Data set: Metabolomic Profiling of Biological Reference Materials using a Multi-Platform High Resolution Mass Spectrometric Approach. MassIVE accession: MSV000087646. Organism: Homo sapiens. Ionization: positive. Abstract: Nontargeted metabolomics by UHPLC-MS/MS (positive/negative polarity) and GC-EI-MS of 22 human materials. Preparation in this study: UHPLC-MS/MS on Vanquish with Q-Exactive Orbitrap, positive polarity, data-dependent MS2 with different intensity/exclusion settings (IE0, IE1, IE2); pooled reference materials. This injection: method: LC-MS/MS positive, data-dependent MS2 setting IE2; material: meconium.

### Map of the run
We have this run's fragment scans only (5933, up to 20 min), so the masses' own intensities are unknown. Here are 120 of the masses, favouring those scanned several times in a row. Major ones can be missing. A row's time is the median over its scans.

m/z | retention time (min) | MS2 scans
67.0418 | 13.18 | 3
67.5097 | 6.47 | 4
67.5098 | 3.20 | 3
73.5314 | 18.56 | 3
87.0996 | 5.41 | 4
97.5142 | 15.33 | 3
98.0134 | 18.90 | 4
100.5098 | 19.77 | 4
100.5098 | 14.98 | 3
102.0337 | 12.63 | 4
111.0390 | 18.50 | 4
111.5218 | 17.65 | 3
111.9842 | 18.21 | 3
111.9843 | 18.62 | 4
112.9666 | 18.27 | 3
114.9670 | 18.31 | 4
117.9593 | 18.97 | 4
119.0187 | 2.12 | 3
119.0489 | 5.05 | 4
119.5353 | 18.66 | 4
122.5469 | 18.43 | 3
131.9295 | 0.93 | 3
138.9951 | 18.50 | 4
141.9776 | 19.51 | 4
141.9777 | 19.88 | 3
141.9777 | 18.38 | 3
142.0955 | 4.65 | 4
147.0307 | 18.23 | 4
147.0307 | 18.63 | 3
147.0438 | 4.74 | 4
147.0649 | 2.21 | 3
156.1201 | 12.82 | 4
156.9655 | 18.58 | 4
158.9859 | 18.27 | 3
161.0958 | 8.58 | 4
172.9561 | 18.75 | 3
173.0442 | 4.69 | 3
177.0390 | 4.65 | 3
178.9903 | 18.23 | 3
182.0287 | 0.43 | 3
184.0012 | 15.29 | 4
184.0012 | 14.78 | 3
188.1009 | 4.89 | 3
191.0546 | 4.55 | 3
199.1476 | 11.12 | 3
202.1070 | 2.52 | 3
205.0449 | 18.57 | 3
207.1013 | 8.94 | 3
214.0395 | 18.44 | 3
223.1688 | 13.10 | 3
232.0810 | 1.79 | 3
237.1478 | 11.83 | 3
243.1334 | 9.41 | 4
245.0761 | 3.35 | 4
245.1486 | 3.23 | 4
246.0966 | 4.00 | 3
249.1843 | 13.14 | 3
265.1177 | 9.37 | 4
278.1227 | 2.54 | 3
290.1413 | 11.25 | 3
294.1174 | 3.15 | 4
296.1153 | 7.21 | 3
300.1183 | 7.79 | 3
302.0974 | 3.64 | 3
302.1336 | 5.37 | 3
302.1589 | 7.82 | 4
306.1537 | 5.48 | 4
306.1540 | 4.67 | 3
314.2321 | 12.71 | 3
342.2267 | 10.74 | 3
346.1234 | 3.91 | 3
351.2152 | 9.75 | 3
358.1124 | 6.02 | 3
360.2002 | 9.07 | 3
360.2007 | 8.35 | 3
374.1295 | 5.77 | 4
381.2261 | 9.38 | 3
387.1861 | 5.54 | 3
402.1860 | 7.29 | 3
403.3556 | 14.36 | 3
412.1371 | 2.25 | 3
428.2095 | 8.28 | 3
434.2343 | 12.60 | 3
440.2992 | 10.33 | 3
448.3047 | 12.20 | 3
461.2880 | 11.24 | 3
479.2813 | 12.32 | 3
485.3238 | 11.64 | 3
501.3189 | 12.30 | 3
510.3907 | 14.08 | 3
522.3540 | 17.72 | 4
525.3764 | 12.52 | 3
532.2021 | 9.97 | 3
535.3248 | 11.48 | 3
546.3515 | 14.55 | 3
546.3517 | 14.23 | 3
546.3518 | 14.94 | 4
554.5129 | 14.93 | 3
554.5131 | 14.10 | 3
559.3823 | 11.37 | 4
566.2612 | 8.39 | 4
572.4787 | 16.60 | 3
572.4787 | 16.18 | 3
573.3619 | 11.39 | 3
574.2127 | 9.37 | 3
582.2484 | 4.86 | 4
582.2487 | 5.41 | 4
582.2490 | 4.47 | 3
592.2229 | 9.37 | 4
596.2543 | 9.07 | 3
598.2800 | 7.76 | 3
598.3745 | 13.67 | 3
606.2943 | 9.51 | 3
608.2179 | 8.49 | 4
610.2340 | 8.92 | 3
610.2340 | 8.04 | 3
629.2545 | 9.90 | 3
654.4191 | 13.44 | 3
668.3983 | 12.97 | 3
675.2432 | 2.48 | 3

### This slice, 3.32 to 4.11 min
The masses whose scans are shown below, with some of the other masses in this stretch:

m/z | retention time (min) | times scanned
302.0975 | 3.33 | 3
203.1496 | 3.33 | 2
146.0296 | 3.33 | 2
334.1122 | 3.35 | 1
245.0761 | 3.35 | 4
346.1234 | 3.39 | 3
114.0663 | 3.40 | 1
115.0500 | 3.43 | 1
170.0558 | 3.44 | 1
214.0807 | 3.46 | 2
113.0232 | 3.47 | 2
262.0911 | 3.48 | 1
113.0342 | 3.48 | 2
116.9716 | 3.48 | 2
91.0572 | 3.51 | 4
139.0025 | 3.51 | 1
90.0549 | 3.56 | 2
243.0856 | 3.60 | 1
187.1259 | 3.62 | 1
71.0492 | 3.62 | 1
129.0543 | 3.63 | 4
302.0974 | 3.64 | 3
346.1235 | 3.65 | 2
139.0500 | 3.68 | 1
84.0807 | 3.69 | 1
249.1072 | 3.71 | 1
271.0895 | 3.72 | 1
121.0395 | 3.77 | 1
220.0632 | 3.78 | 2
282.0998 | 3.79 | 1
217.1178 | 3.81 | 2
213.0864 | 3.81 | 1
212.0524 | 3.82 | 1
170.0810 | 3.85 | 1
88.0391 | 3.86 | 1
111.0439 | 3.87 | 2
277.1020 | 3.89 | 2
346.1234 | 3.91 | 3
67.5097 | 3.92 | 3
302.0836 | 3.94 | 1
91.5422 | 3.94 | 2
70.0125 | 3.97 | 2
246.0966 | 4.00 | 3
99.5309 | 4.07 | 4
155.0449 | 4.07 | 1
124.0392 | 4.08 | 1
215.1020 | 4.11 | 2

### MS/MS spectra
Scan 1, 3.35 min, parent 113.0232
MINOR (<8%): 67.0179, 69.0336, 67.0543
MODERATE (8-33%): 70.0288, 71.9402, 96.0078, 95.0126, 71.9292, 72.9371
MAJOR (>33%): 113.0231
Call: C5H5O3+; most likely C5H4O3 as [M+H]+. No structure assigned.

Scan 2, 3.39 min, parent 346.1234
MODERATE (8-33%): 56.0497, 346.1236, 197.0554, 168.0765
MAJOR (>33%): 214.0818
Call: [M+H]+ of C13H19N3O8; best candidate, uncertain: 3-(3-amino-3-carboxypropyl)uridine, NC(CCn1c(=O)ccn(C2OC(CO)C(O)C2O)c1=O)C(=O)O.
Fragment ions: 346.1236: C13H20N3O8+ (precursor) | 214.0818: C8H12N3O4+ | 197.0554: C8H9N2O4+ | 168.0765: C7H10N3O2+ | 56.0497: C3H6N+
Ranked candidates for C13H19N3O8 [M+H]+: 0.66 3-(3-amino-3-carboxypropyl)uridine, NC(CCn1c(=O)ccn(C2OC(CO)C(O)C2O)c1=O)C(=O)O | 0.34 not listed

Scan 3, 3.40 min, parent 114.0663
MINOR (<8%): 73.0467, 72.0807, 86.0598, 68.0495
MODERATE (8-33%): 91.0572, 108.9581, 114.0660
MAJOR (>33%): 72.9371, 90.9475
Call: The ion is C4H8N3O+. This scan alone may not settle the call. Some main peaks are unassigned, so the spectrum may be mixed.

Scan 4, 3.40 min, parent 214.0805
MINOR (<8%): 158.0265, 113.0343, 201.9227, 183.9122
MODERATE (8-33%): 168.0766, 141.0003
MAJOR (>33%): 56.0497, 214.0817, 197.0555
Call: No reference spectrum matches. No formula scored well. By mass alone: 168.0766 C7H10N3O2+, 113.0343 C4H5N2O2+, 56.0497 C3H6N+.

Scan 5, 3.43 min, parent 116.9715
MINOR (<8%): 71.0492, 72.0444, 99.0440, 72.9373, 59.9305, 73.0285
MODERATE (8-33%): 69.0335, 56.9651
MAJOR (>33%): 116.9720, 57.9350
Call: Reads as inorganic or metal-containing ion.

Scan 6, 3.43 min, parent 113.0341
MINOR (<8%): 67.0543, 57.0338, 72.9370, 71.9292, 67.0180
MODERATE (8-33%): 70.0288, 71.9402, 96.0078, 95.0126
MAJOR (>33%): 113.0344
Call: C4H5N2O2+; most likely C4H4N2O2 as [M+H]+. No structure assigned.

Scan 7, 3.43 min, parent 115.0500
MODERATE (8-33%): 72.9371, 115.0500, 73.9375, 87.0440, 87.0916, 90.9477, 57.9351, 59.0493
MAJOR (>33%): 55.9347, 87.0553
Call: C4H7N2O2+; most likely C4H6N2O2 as [M+H]+. No structure assigned. Some main peaks are unassigned, so the spectrum may be mixed.

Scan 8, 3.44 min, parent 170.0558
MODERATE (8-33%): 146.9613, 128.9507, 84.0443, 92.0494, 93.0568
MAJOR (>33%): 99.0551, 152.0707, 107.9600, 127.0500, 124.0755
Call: The ion is C6H8N3O3+. This scan alone may not settle the call.

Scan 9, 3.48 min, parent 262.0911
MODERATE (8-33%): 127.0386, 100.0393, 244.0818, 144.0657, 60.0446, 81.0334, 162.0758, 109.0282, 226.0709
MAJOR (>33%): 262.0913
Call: Ion formula probably C10H16NO7+.
Fragment ions: 262.0913: C10H16NO7+ (precursor) | 244.0818: C10H14NO6+ | 226.0709: C10H12NO5+ | 162.0758: C6H12NO4+ | 144.0657: C6H10NO3+ | 127.0386: C6H7O3+ | 109.0282: C6H5O2+ | 100.0393: C4H6NO2+ | 81.0334: C5H5O+ | 60.0446: C2H6NO+

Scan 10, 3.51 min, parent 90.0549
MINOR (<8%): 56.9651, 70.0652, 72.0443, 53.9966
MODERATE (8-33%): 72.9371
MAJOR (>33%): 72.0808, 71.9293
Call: Ion formula probably C3H8NO2+. Some main peaks are unassigned, so the spectrum may be mixed.

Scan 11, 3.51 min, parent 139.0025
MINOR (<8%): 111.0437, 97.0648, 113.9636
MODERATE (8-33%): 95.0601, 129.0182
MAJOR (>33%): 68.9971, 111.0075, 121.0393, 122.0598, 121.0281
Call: The ion is C6H3O4+. This scan alone may not settle the call.
Fragment ions: 111.0075: C5H3O3+ | 68.9971: C3HO2+
Ranked candidates for C6H4O5 [M+H-H2O]+: 0.05 2-hydroxy-6-oxopyran-4-carboxylic acid, O=C(O)c1cc(O)oc(=O)c1 | 0.05 4-hydroxy-6-oxopyran-3-carboxylic acid, O=C(O)c1coc(=O)cc1O | 0.04 4-hydroxy-6-oxopyran-2-carboxylic acid, O=C(O)c1cc(O)cc(=O)o1 | 0.86 not listed

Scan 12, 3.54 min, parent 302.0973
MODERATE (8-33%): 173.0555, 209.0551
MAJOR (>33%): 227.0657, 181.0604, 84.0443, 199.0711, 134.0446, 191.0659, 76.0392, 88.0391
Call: C11H16N3O7+; most likely C11H15N3O7 as [M+H]+. No structure assigned.
Fragment ions: 227.0657: C9H11N2O5+ | 209.0551: C9H9N2O4+ | 199.0711: C8H11N2O4+ | 191.0659: C6H11N2O5+ | 181.0604: C8H9N2O3+ | 173.0555: C6H9N2O4+ | 134.0446: C4H8NO4+ | 88.0391: C3H6NO2+ | 84.0443: C4H6NO+ | 76.0392: C2H6NO2+
Ranked candidates: 0.13 Glutamyl-aspartyl-glycine, NC(CCC(=O)O)C(=O)NC(CC(=O)O)C(=O)NCC(=O)O as [M+H-H2O]+ | 0.06 O=C(O)CNC(=O)C(CC(=O)O)NC(=O)C1CCC(=O)N1 as [M+H]+ (in silico) | 0.81 not listed

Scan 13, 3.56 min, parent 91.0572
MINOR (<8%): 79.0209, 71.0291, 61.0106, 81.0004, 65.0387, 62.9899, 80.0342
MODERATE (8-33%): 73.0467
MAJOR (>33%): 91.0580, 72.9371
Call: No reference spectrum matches. No formula scored well. Precursor loses H2O to 73.0467.

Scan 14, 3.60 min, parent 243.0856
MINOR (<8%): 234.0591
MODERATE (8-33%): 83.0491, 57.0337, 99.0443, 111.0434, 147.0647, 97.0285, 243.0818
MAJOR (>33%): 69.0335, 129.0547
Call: C11H15O6+; most likely C11H14O6 as [M+H]+. No structure assigned.
Fragment ions: 147.0647: C6H11O4+ | 129.0547: C6H9O3+ | 111.0434: C6H7O2+ | 99.0443: C5H7O2+ | 97.0285: C5H5O2+ | 83.0491: C5H7O+ | 69.0335: C4H5O+ | 57.0337: C3H5O+
Ranked candidates for C11H14O6 [M+H]+: 0.34 CC(=O)C=CC(=O)OC1COC2C(O)COC12 | 0.09 C=C(O)C=CC(=O)OC1COC2C(O)COC12 | 0.05 CC=CC(=O)OCC1=CC(O)C(O)C(O)C1=O | 0.52 not listed

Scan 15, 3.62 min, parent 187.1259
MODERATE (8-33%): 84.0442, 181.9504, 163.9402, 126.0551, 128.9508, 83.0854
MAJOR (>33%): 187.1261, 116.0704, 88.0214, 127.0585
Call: Ion formula probably C9H19N2S+. This spectrum alone may not be enough to confirm it.

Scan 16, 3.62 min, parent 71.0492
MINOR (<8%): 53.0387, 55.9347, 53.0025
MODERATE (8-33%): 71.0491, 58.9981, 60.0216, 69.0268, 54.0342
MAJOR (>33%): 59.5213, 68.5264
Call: Ion formula probably C4H7O+. This scan alone may not settle the call. Some main peaks are unassigned, so the spectrum may be mixed.

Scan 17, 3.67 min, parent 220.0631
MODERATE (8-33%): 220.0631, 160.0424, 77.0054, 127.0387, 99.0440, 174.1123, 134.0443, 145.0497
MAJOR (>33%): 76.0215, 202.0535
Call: Ion formula probably C8H14NO4S+.
Fragment ions: 220.0631: C8H14NO4S+ (precursor) | 202.0535: C8H12NO3S+ | 160.0424: C6H10NO2S+ | 145.0497: C6H9O4+ | 134.0443: C4H8NO4+ | 127.0387: C6H7O3+ | 99.0440: C5H7O2+ | 77.0054: C2H5OS+ | 76.0215: C2H6NS+

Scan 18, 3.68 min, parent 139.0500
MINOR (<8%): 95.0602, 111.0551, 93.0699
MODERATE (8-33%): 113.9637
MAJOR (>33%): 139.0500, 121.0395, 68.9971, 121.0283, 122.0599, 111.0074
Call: C6H7N2O2+; most likely C6H6N2O2 as [M+H]+. No structure assigned.
Fragment ions: 139.0500: C6H7N2O2+ (precursor) | 121.0395: C6H5N2O+ | 111.0551: C5H7N2O+ | 95.0602: C5H7N2+ | 68.9971: C3HO2+
Ranked candidates for C6H6N2O2 [M+H]+: 0.27 2-aminonicotinic acid, Nc1ncccc1C(=O)O | 0.11 Urocanic acid, O=C(O)C=Cc1cnc[nH]1 | 0.04 2-methanimidoyl-1H-pyrrole-3-carboxylic acid, N=Cc1[nH]ccc1C(=O)O | 0.03 1H-diazepine-5-carboxylic acid, O=C(O)C1=CC=NNC=C1 | 0.55 not listed

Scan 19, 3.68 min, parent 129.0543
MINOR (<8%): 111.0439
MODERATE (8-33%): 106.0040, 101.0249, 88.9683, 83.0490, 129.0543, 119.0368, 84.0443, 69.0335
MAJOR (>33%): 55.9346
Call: Ion formula probably C6H9O3+. Some main peaks are unassigned, so the spectrum may be mixed.

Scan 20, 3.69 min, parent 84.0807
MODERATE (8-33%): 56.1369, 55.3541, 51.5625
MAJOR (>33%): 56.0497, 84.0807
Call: The ion is C5H10N+. This scan alone may not settle the call.
Fragment ions: 84.0807: C5H10N+ (precursor) | 56.0497: C3H6N+

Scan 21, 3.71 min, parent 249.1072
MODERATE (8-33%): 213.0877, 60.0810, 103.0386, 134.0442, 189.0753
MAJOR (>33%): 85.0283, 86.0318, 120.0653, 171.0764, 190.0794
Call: Ion formula probably C9H17N2O6+.
Fragment ions: 189.0753: C8H13O5+ | 171.0764: C7H11N2O3+ | 134.0442: C4H8NO4+ | 120.0653: C4H10NO3+ | 103.0386: C4H7O3+ | 85.0283: C4H5O2+ | 60.0810: C3H10N+

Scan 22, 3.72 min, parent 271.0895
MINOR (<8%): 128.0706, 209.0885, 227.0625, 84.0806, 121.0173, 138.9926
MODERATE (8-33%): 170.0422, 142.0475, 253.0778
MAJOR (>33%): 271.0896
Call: C9H16N2NaO6+; most likely C9H16N2O6 as [M+Na]+. No structure assigned. Class: Carboxylic acids and derivatives.
Fragment ions: 271.0896: C9H16N2NaO6+ (precursor) | 209.0885: C8H14N2NaO3+ | 170.0422: C5H9NNaO4+ | 142.0475: C4H9NNaO3+ | 128.0706: C6H10NO2+ | 84.0806: C5H10N+

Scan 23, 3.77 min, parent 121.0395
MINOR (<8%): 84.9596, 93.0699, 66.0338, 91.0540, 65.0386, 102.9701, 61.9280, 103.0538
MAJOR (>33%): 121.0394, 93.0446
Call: The ion is C6H5N2O+.
Fragment ions: 121.0394: C6H5N2O+ (precursor) | 93.0446: C5H5N2+ | 66.0338: C4H4N+ | 65.0386: C5H5+

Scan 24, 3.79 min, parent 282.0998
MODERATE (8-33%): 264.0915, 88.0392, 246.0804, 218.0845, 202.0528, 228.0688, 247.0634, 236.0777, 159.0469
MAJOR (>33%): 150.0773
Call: Ion formula probably C10H20NO6S+.

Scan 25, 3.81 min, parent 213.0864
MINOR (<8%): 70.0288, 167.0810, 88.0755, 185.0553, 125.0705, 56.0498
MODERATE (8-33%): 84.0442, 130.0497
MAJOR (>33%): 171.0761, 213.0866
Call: The ion is C9H13N2O4+.
Fragment ions: 213.0866: C9H13N2O4+ (precursor) | 171.0761: C7H11N2O3+ | 167.0810: C8H11N2O2+ | 130.0497: C5H8NO3+ | 88.0755: C4H10NO+ | 84.0442: C4H6NO+ | 70.0288: C3H4NO+

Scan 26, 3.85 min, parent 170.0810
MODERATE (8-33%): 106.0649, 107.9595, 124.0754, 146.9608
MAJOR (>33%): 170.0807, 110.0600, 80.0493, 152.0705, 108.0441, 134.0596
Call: The ion is C8H12NO3+.
Fragment ions: 170.0807: C8H12NO3+ (precursor) | 152.0705: C8H10NO2+ | 134.0596: C8H8NO+ | 124.0754: C7H10NO+ | 110.0600: C6H8NO+ | 108.0441: C6H6NO+ | 106.0649: C7H8N+ | 80.0493: C5H6N+

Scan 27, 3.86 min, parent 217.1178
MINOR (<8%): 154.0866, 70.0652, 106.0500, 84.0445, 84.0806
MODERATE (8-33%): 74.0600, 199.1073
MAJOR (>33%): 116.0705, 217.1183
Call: Level 3: C9H16N2O4 | [M+H]+ | H-thr-pro-oh or isomer | CC(O)C(N)C(=O)N1CCCC1C(=O)O. Class: Carboxylic acids and derivatives.
Fragment ions: 217.1183: C9H17N2O4+ (precursor) | 199.1073: C9H15N2O3+ | 154.0866: C8H12NO2+ | 116.0705: C5H10NO2+ | 84.0806: C5H10N+ | 84.0445: C4H6NO+ | 74.0600: C3H8NO+ | 70.0652: C4H8N+

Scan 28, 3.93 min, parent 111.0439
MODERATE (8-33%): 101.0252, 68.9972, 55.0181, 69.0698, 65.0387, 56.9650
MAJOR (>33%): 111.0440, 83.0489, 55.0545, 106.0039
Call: The ion is C6H7O2+.
Fragment ions: 111.0440: C6H7O2+ (precursor) | 83.0489: C5H7O+ | 68.9972: C3HO2+ | 65.0387: C5H5+ | 55.0545: C4H7+ | 55.0181: C3H3O+
Ranked candidates for C6H6O2 [M+H]+: 0.33 Resorcinol, Oc1cccc(O)c1 | 0.05 Hydroquinone, Oc1ccc(O)cc1 | 0.62 not listed

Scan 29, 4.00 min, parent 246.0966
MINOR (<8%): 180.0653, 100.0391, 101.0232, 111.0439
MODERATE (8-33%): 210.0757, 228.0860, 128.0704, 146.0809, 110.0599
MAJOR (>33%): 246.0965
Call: The ion is C10H16NO6+.
Fragment ions: 246.0965: C10H16NO6+ (precursor) | 228.0860: C10H14NO5+ | 210.0757: C10H12NO4+ | 180.0653: C9H10NO3+ | 146.0809: C6H12NO3+ | 128.0704: C6H10NO2+ | 111.0439: C6H7O2+ | 110.0599: C6H8NO+ | 101.0232: C4H5O3+ | 100.0391: C4H6NO2+

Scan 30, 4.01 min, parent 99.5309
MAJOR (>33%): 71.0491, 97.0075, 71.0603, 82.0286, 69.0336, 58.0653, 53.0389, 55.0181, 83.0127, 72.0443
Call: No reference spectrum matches. No formula scored well.

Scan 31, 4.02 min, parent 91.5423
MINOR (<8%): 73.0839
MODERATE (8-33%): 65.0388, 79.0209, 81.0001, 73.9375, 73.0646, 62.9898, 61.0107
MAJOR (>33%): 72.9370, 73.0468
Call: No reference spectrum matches. No formula scored well.

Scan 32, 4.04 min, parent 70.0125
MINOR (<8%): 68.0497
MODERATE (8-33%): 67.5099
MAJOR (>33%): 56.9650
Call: Reads as inorganic or metal-containing ion. This scan alone may not settle the call.

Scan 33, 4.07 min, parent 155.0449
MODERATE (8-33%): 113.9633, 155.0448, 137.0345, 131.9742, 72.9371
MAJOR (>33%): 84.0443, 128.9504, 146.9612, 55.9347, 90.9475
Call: Ion formula probably C6H7N2O3+.

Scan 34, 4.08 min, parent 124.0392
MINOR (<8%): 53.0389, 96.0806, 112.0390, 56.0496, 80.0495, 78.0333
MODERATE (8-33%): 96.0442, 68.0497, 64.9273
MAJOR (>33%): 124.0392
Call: The ion is C6H6NO2+.
Fragment ions: 124.0392: C6H6NO2+ (precursor) | 96.0442: C5H6NO+ | 80.0495: C5H6N+ | 78.0333: C5H4N+ | 68.0497: C4H6N+ | 53.0389: C4H5+
Ranked candidates for C6H7NO3 [M+H-H2O]+: 0.07 3-hydroxy-5-(hydroxymethyl)-1H-pyridin-2-one, O=c1[nH]cc(CO)cc1O | 0.05 2-hydroxy-1-methylpyrrole-3-carboxylic acid, Cn1ccc(C(=O)O)c1O | 0.03 1-(hydroxymethyl)pyrrole-2-carboxylic acid, O=C(O)c1cccn1CO | 0.85 not listed

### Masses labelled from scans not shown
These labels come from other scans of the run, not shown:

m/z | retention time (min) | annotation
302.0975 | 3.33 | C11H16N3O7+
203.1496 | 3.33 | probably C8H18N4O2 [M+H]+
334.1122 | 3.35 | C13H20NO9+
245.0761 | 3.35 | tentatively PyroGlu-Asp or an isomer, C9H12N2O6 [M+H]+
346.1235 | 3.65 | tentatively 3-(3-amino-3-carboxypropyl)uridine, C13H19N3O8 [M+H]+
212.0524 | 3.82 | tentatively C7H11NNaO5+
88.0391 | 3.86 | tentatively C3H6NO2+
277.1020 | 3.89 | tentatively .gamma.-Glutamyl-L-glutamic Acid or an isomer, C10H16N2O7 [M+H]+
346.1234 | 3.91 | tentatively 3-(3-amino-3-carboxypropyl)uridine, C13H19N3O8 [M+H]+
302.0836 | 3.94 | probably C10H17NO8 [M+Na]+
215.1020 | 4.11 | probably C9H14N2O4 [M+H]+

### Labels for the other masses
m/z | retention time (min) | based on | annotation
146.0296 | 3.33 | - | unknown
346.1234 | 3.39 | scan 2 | tentatively 3-(3-amino-3-carboxypropyl)uridine, C13H19N3O8 [M+H]+
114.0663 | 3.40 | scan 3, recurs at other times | probably C4H8N3O+ (the spectrum may be mixed) (perhaps background, or a peak's tail)
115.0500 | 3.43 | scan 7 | probably C4H6N2O2 [M+H]+ (the spectrum may be mixed)
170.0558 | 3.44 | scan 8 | probably C6H8N3O3+
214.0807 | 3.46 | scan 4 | unknown
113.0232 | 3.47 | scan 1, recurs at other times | probably C5H4O3 [M+H]+ (perhaps background, or a peak's tail)
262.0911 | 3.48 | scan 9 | tentatively C10H16NO7+
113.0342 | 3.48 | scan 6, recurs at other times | probably C4H4N2O2 [M+H]+ (perhaps background, or a peak's tail)
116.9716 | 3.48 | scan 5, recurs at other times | probably an inorganic or metal-containing ion (perhaps background, or a peak's tail)
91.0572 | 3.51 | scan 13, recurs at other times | unknown (perhaps background, or a peak's tail)
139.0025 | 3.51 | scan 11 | probably C6H3O4+
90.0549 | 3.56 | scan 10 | tentatively C3H8NO2+ (the spectrum may be mixed)
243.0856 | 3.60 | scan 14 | probably C11H14O6 [M+H]+
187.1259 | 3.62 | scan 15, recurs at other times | tentatively C9H19N2S+ (perhaps background, or a peak's tail)
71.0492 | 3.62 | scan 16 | tentatively C4H7O+ (the spectrum may be mixed)
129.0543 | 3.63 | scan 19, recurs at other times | tentatively C6H9O3+ (the spectrum may be mixed) (perhaps background, or a peak's tail)
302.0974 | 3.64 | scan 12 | probably C11H15N3O7 [M+H]+
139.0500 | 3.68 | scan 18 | probably C6H6N2O2 [M+H]+
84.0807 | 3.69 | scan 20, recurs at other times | probably C5H10N+ (perhaps background, or a peak's tail)
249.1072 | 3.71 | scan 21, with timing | probably [M+H]+ of the molecule that gives 271.0895 (C9H16N2O6)
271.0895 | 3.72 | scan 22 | probably C9H16N2O6 [M+Na]+
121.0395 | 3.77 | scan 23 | C6H5N2O+
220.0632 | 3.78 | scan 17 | tentatively C8H14NO4S+
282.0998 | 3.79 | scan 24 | tentatively C10H20NO6S+
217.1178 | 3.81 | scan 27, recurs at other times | tentatively H-thr-pro-oh or an isomer, C9H16N2O4 [M+H]+ (perhaps background, or a peak's tail)
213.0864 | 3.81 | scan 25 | C9H13N2O4+
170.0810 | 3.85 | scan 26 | C8H12NO3+
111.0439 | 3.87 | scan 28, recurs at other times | C6H7O2+ (perhaps background, or a peak's tail)
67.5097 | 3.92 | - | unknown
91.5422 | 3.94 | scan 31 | unknown
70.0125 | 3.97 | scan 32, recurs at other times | probably an inorganic or metal-containing ion (perhaps background, or a peak's tail)
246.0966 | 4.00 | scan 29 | C10H16NO6+
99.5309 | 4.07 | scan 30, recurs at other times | unknown (perhaps background, or a peak's tail)
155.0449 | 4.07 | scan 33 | tentatively C6H7N2O3+
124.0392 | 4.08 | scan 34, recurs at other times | C6H6NO2+ (perhaps background, or a peak's tail)

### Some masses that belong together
- At 3.72 min, 2 masses probably come from one molecule, C9H16N2O6: 271.0895 [M+Na]+ and 249.1072 [M+H]+.